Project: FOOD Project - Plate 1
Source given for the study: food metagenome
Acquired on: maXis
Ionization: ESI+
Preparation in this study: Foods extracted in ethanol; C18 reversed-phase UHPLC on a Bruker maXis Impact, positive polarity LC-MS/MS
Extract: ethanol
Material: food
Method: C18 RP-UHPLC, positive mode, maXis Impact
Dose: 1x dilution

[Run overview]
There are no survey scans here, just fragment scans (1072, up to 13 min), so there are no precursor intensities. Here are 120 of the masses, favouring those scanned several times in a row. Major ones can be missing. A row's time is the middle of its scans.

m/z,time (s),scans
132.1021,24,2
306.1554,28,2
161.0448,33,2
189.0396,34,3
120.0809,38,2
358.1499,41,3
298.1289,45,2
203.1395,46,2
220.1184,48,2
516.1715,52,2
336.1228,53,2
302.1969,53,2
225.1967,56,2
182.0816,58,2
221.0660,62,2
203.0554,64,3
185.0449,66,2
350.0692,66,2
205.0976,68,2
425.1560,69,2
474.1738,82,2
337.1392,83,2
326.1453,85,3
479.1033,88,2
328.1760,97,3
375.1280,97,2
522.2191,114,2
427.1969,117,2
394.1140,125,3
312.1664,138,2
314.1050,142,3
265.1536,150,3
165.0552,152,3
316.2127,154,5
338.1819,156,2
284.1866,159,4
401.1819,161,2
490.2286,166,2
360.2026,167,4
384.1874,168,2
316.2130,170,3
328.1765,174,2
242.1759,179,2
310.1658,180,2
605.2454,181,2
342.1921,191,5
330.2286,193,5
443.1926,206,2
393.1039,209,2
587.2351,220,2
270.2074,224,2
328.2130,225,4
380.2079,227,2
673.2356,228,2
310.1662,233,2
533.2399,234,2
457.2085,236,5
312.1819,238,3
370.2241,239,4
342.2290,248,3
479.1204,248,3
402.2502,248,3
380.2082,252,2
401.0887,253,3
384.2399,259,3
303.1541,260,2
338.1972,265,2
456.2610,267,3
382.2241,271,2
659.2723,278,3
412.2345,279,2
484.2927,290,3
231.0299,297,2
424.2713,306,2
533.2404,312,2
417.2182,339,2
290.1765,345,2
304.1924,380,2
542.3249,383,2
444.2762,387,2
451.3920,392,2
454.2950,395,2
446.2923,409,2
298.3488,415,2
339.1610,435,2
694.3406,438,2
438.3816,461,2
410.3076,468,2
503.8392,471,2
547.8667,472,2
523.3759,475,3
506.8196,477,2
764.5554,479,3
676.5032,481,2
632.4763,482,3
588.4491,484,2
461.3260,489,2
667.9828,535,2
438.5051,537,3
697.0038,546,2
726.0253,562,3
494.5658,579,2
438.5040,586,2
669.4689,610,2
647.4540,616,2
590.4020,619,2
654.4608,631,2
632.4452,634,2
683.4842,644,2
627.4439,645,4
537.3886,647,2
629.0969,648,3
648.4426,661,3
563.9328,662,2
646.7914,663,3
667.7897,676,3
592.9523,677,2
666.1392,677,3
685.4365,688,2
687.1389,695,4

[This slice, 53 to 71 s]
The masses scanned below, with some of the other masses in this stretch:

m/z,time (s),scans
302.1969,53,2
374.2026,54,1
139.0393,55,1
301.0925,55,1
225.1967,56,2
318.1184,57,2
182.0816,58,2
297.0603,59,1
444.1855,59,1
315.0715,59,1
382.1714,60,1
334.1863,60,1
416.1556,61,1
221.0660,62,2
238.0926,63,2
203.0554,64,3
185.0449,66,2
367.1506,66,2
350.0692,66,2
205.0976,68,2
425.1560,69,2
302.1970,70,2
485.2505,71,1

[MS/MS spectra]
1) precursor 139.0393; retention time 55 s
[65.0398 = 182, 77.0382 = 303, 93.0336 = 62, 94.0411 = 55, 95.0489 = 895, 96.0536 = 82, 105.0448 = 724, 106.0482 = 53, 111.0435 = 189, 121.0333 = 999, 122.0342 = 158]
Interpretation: C7H7O3+; most likely C7H6O3 as [M+H]+. No structure assigned. Some main peaks are unassigned, so the spectrum may be mixed.

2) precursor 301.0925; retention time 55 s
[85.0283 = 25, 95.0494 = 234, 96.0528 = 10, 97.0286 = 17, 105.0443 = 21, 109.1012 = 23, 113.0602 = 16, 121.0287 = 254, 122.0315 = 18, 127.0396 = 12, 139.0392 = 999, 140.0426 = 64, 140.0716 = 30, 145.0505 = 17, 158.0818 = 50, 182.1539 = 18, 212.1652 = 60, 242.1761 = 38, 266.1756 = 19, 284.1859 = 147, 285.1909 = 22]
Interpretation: C13H17O8+; most likely C13H16O8 as [M+H]+. No structure assigned.
Peak assignments:
  95.0494 C6H7O+
  121.0287 C7H5O2+
  139.0392 C7H7O3+

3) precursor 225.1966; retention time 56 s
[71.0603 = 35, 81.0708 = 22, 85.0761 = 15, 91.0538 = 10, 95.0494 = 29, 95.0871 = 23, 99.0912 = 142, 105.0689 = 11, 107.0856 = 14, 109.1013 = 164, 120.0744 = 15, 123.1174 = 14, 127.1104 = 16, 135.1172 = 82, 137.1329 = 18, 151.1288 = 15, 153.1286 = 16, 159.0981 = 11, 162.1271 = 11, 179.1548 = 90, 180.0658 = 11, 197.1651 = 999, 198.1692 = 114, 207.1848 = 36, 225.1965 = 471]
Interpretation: C13H25N2O+; most likely C13H24N2O as [M+H]+. No structure assigned.
Peak assignments:
  99.0912 C5H11N2+
  109.1013 C8H13+
  135.1172 C10H15+
  179.1548 C11H19N2+
  197.1651 C11H21N2O+
  225.1965 C13H25N2O+ precursor

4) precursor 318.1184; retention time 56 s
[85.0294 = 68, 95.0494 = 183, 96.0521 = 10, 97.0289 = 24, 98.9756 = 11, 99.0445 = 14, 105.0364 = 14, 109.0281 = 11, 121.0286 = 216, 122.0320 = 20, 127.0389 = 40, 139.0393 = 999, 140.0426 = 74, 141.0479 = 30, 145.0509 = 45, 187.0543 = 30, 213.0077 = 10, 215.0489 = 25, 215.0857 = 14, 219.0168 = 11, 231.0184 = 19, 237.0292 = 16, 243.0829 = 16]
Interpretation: Appears at about the same time as scan 2, and together they fit one molecule, C13H16O8, as [M+H]+ there and [M+NH4]+ here. Tentatively Benzoic acid + 1O, O-Hex, O=C(O)c1ccc(OC2OC(CO)C(O)C(O)C2O)cc1 or a related isomer (C13H16O8, [M+NH4]+). Class: Organooxygen compounds.
Peak assignments:
  85.0294 C4H5O2+
  95.0494 C6H7O+
  121.0286 C7H5O2+
  127.0389 C6H7O3+
  139.0393 C7H7O3+
  145.0509 C6H9O4+
Possible structures for C13H16O8 [M+NH4]+ (probability):
  Benzoic acid + 1O, O-Hex, O=C(O)c1ccc(OC2OC(CO)C(O)C(O)C2O)cc1 (14%)
  glucosyl salicylate, O=C(OC1OC(CO)C(O)C(O)C1O)c1ccccc1O (4%)
  1-(4-Hydroxybenzoyl)glucose, O=C(OC1OC(CO)C(O)C(O)C1O)c1ccc(O)cc1 (4%)
  other (78%)

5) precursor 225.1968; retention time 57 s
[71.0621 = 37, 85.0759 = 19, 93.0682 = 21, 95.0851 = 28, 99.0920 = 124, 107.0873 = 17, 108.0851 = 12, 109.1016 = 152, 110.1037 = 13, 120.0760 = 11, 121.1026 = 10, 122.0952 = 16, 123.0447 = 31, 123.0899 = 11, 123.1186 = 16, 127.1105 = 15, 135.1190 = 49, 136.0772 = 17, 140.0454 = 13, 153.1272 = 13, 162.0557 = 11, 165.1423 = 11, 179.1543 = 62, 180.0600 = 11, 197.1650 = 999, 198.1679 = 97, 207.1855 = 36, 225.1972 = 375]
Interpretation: C13H25N2O+; most likely C13H24N2O as [M+H]+. No structure assigned.
Peak assignments:
  99.0920 C5H11N2+
  109.1016 C8H13+
  179.1543 C11H19N2+
  197.1650 C11H21N2O+
  225.1972 C13H25N2O+ precursor

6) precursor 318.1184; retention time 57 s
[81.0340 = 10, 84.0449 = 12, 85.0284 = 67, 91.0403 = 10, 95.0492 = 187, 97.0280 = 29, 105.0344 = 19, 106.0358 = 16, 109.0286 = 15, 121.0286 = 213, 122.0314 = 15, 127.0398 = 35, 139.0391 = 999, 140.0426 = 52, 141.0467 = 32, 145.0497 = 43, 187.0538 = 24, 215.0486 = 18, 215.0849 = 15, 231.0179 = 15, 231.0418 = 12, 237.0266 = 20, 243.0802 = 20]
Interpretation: Elutes with scan 2, and together they fit one molecule, C13H16O8, as [M+H]+ there and [M+NH4]+ here. Tentatively Benzoic acid + 1O, O-Hex, O=C(O)c1ccc(OC2OC(CO)C(O)C(O)C2O)cc1 or a related isomer (C13H16O8, [M+NH4]+). Class: Organooxygen compounds.
Peak assignments:
  85.0284 C4H5O2+
  95.0492 C6H7O+
  121.0286 C7H5O2+
  139.0391 C7H7O3+
  145.0497 C6H9O4+
Possible structures for C13H16O8 [M+NH4]+ (probability):
  Benzoic acid + 1O, O-Hex, O=C(O)c1ccc(OC2OC(CO)C(O)C(O)C2O)cc1 (14%)
  glucosyl salicylate, O=C(OC1OC(CO)C(O)C(O)C1O)c1ccccc1O (4%)
  1-(4-Hydroxybenzoyl)glucose, O=C(OC1OC(CO)C(O)C(O)C1O)c1ccc(O)cc1 (4%)
  other (78%)

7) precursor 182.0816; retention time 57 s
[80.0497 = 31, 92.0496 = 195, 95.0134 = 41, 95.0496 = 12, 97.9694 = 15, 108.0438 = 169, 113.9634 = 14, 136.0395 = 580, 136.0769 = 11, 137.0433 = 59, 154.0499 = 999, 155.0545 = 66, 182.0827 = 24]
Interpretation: C9H12NO3+; most likely C9H11NO3 as [M+H]+. No structure assigned. Class: Pyridines and derivatives.
Peak assignments:
  92.0496 C6H6N+
  95.0134 C5H3O2+
  108.0438 C6H6NO+
  136.0395 C7H6NO2+
  154.0499 C7H8NO3+
  182.0827 C9H12NO3+ precursor

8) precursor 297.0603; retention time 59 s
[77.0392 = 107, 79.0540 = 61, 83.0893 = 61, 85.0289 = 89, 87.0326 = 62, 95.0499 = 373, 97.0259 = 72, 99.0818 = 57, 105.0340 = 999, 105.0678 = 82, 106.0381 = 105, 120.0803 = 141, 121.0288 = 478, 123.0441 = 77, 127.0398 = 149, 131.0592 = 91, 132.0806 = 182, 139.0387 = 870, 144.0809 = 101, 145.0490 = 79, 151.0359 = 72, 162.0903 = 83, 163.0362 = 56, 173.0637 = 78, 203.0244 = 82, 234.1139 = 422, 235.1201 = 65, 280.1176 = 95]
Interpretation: Precursor loses C6H8O6 to 121.0288. Small ions: 99.0818 C6H11O+, 85.0289 C4H5O2+, 79.0540 C6H7+, 77.0392 C6H5+. Formula: undetermined. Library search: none.

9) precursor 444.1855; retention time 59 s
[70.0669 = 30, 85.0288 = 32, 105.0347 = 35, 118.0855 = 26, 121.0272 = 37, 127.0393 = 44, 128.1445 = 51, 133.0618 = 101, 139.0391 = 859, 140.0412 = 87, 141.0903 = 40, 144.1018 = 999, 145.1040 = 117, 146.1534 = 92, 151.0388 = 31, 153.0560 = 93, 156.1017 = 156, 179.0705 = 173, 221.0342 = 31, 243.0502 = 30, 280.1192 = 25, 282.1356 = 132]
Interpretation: Small ions: 153.0560 C8H9O3+, 128.1445 C8H18N+. Formula: undetermined. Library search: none.

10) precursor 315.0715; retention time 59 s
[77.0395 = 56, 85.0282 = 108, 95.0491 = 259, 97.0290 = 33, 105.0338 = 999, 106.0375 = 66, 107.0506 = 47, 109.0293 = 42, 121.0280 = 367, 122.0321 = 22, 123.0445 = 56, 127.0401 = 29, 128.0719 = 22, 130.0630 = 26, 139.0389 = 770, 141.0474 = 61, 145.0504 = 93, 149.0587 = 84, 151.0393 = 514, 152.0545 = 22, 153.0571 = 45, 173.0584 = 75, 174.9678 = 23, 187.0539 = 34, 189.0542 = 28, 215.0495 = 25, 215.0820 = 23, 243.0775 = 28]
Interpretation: C13H15O9+; most likely C13H14O9 as [M+H]+. No structure assigned.
Peak assignments:
  77.0395 C6H5+
  85.0282 C4H5O2+
  95.0491 C6H7O+
  105.0338 C7H5O+
  107.0506 C7H7O+
  109.0293 C6H5O2+
  121.0280 C7H5O2+
  123.0445 C7H7O2+
  139.0389 C7H7O3+
  145.0504 C6H9O4+
  151.0393 C8H7O3+

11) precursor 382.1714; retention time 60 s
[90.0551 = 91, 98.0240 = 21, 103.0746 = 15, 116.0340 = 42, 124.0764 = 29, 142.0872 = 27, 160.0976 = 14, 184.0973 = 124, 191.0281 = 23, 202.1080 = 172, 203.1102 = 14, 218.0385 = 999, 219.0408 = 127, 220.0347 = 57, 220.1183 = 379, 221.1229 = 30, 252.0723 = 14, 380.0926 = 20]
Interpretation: The ion is C15H28NO10+. Some main peaks are unassigned, so the spectrum may be mixed.

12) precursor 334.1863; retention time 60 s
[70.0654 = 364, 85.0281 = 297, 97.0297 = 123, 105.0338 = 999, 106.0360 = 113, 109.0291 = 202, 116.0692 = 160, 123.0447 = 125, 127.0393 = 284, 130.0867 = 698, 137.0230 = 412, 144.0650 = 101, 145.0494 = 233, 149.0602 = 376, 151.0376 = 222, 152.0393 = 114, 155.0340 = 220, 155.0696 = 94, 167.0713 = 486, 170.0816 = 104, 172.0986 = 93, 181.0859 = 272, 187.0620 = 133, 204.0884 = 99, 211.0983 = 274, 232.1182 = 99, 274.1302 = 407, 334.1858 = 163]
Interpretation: Small ions: 97.0297 C5H5O2+, 70.0654 C4H8N+. Commonly read as 70.0654 (proline immonium), though other structures fit. Tentative formulas, best first: C15H28NO7+, score 0.43. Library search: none.

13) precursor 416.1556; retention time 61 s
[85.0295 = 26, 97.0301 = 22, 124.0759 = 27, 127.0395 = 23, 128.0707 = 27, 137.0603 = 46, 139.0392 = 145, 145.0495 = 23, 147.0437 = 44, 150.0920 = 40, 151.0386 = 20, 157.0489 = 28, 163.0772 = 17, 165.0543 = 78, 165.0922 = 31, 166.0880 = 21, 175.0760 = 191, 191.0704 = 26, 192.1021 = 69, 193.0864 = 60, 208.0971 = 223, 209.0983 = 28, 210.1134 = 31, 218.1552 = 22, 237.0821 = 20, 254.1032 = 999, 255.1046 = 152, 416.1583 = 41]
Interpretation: Precursor loses C6H10O5 to 254.1032. Tentative formulas, best first: C22H26NO5S+, score 0.25. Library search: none.

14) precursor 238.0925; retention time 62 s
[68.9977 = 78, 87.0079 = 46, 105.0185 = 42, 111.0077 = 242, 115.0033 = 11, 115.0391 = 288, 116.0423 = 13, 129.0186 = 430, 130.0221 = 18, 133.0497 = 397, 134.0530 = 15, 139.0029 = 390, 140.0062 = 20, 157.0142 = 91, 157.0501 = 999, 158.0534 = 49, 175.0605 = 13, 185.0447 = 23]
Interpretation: C8H16NO7+; most likely C8H12O7 as [M+NH4]+. No structure assigned. Class: Carboxylic acids and derivatives.
Peak assignments:
  68.9977 C3HO2+
  87.0079 C3H3O3+
  105.0185 C3H5O4+
  111.0077 C5H3O3+
  115.0391 C5H7O3+
  129.0186 C5H5O4+
  133.0497 C5H9O4+
  157.0142 C6H5O5+
  157.0501 C7H9O4+
Possible structures for C8H12O7 [M+NH4]+ (probability):
  2-(2-ethoxy-2-oxoethyl)-2-hydroxybutanedioic acid, CCOC(=O)CC(O)(CC(=O)O)C(=O)O (24%)
  3-ethoxycarbonyl-3-hydroxypentanedioic acid, CCOC(=O)C(O)(CC(=O)O)CC(=O)O (6%)
  other (70%)

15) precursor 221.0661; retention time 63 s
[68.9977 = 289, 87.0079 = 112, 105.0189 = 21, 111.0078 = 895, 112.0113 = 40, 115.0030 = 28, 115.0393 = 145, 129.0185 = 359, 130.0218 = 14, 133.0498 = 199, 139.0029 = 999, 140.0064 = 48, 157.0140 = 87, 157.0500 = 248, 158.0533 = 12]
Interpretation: Appears at about the same time as scan 14, and together they fit one molecule, C8H12O7, as [M+NH4]+ there and [M+H]+ here. The ion is then C8H13O7+.
Peak assignments:
  68.9977 C3HO2+
  87.0079 C3H3O3+
  111.0078 C5H3O3+
  115.0393 C5H7O3+
  129.0185 C5H5O4+
  133.0498 C5H9O4+
  157.0140 C6H5O5+
  157.0500 C7H9O4+
Possible structures for C8H12O7 [M+H]+ (probability):
  2-(2-ethoxy-2-oxoethyl)-2-hydroxybutanedioic acid, CCOC(=O)CC(O)(CC(=O)O)C(=O)O (40%)
  Citronensauredimethylester, COC(=O)CC(O)(CC(=O)OC)C(=O)O (4%)
  3-ethoxycarbonyl-3-hydroxypentanedioic acid, CCOC(=O)C(O)(CC(=O)O)CC(=O)O (3%)
  other (53%)

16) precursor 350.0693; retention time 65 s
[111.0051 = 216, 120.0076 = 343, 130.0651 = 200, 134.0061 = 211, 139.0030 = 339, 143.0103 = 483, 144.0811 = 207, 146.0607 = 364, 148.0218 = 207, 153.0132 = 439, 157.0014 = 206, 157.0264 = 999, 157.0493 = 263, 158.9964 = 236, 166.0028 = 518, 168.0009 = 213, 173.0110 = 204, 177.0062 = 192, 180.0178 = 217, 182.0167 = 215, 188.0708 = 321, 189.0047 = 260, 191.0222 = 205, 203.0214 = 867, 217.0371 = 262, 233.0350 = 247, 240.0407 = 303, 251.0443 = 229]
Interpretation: Small ions: 144.0811 C10H10N+, 130.0651 C9H8N+. Commonly read as 130.0651 (indole methylene), though other structures fit. Formula: undetermined. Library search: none.

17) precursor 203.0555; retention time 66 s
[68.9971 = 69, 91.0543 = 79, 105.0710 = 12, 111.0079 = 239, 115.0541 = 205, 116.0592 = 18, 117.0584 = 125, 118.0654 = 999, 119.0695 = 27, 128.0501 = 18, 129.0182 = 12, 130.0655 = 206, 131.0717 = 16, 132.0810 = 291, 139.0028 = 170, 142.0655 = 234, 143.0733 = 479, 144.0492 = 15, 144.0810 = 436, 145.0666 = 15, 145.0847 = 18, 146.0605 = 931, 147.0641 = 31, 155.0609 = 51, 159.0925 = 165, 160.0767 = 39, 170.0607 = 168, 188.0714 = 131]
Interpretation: Appears at about the same time as scan 14, and the two masses fit one molecule, C8H12O7, as [M+NH4]+ there and [M+H-H2O]+ here. The ion is then C8H11O6+.

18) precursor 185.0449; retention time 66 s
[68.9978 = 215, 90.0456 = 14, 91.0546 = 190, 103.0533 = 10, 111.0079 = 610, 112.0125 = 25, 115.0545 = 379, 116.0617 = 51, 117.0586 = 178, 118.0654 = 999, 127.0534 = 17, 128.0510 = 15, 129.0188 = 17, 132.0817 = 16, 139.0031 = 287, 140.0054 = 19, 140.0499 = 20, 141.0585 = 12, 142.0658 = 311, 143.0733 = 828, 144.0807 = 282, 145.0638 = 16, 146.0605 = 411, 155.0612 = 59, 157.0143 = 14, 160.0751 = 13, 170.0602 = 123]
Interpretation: Elutes with scan 14, and the two masses fit one molecule, C8H12O7, as [M+NH4]+ there and [M+H-2H2O]+ here. That would make the ion C8H9O5+.

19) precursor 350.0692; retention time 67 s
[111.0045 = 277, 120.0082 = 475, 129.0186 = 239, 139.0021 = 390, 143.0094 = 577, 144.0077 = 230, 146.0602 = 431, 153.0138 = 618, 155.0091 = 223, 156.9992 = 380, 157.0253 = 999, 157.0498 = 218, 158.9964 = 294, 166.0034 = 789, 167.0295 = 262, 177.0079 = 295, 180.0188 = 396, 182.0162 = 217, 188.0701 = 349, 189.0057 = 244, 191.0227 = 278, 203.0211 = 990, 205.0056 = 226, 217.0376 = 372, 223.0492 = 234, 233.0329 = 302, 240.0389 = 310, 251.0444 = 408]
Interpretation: Formula: undetermined. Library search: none.

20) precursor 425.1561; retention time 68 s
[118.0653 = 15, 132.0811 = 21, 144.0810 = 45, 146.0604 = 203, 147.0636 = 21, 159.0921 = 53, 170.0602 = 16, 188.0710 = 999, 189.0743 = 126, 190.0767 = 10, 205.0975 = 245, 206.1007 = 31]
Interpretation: Small ions: 159.0921 C10H11N2+. Tentative formulas, best first: C23H25N2O4S+, score 0.13. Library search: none.

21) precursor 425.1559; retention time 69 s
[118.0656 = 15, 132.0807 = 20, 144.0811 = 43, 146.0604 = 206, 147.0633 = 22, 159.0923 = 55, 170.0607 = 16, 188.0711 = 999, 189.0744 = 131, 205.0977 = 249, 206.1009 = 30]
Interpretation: Small ions: 159.0923 C10H11N2+. Tentative formulas, best first: C23H25N2O4S+, score 0.09. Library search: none.

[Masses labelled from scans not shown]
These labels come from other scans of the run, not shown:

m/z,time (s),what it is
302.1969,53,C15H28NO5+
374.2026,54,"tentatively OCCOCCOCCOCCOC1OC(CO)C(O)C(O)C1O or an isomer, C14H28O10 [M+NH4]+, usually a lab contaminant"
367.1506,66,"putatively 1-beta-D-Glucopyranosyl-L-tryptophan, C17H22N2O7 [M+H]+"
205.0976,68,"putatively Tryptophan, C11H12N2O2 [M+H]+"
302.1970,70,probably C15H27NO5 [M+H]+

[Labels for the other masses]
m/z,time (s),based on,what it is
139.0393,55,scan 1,probably C7H6O3 [M+H]+ (the spectrum may be mixed)
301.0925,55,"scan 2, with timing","probably [M+H]+ of the molecule that gives 318.1184 (tentatively Benzoic acid + 1O, O-Hex or an isomer)"
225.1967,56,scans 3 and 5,probably C13H24N2O [M+H]+
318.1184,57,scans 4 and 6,"tentatively Benzoic acid + 1O, O-Hex or an isomer, C13H16O8 [M+NH4]+"
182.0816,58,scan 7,probably C9H11NO3 [M+H]+
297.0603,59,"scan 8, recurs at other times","unknown (perhaps background, or a peak's tail)"
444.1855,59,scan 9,unknown
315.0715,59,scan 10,probably C13H14O9 [M+H]+
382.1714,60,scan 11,probably C15H28NO10+ (the spectrum may be mixed)
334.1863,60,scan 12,unknown
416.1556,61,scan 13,unknown
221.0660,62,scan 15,probably C8H12O7 [M+H]+
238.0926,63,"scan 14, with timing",probably [M+NH4]+ of the molecule that gives 221.0660 (C8H12O7)
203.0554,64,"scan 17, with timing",probably [M+H-H2O]+ of the molecule that gives 221.0660 (C8H12O7)
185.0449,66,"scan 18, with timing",probably [M+H-2H2O]+ of the molecule that gives 221.0660 (C8H12O7)
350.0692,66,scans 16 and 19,unknown
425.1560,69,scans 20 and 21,unknown
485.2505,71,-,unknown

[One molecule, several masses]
- At 57 s, 2 masses probably come from one molecule, tentatively Benzoic acid + 1O, O-Hex or an isomer (C13H16O8): 318.1184 [M+NH4]+ and 301.0925 [M+H]+.
- At 62 s, 4 masses probably come from one molecule, C8H12O7: 221.0660 [M+H]+, 238.0926 [M+NH4]+, 203.0554 [M+H-H2O]+ and 185.0449 [M+H-2H2O]+.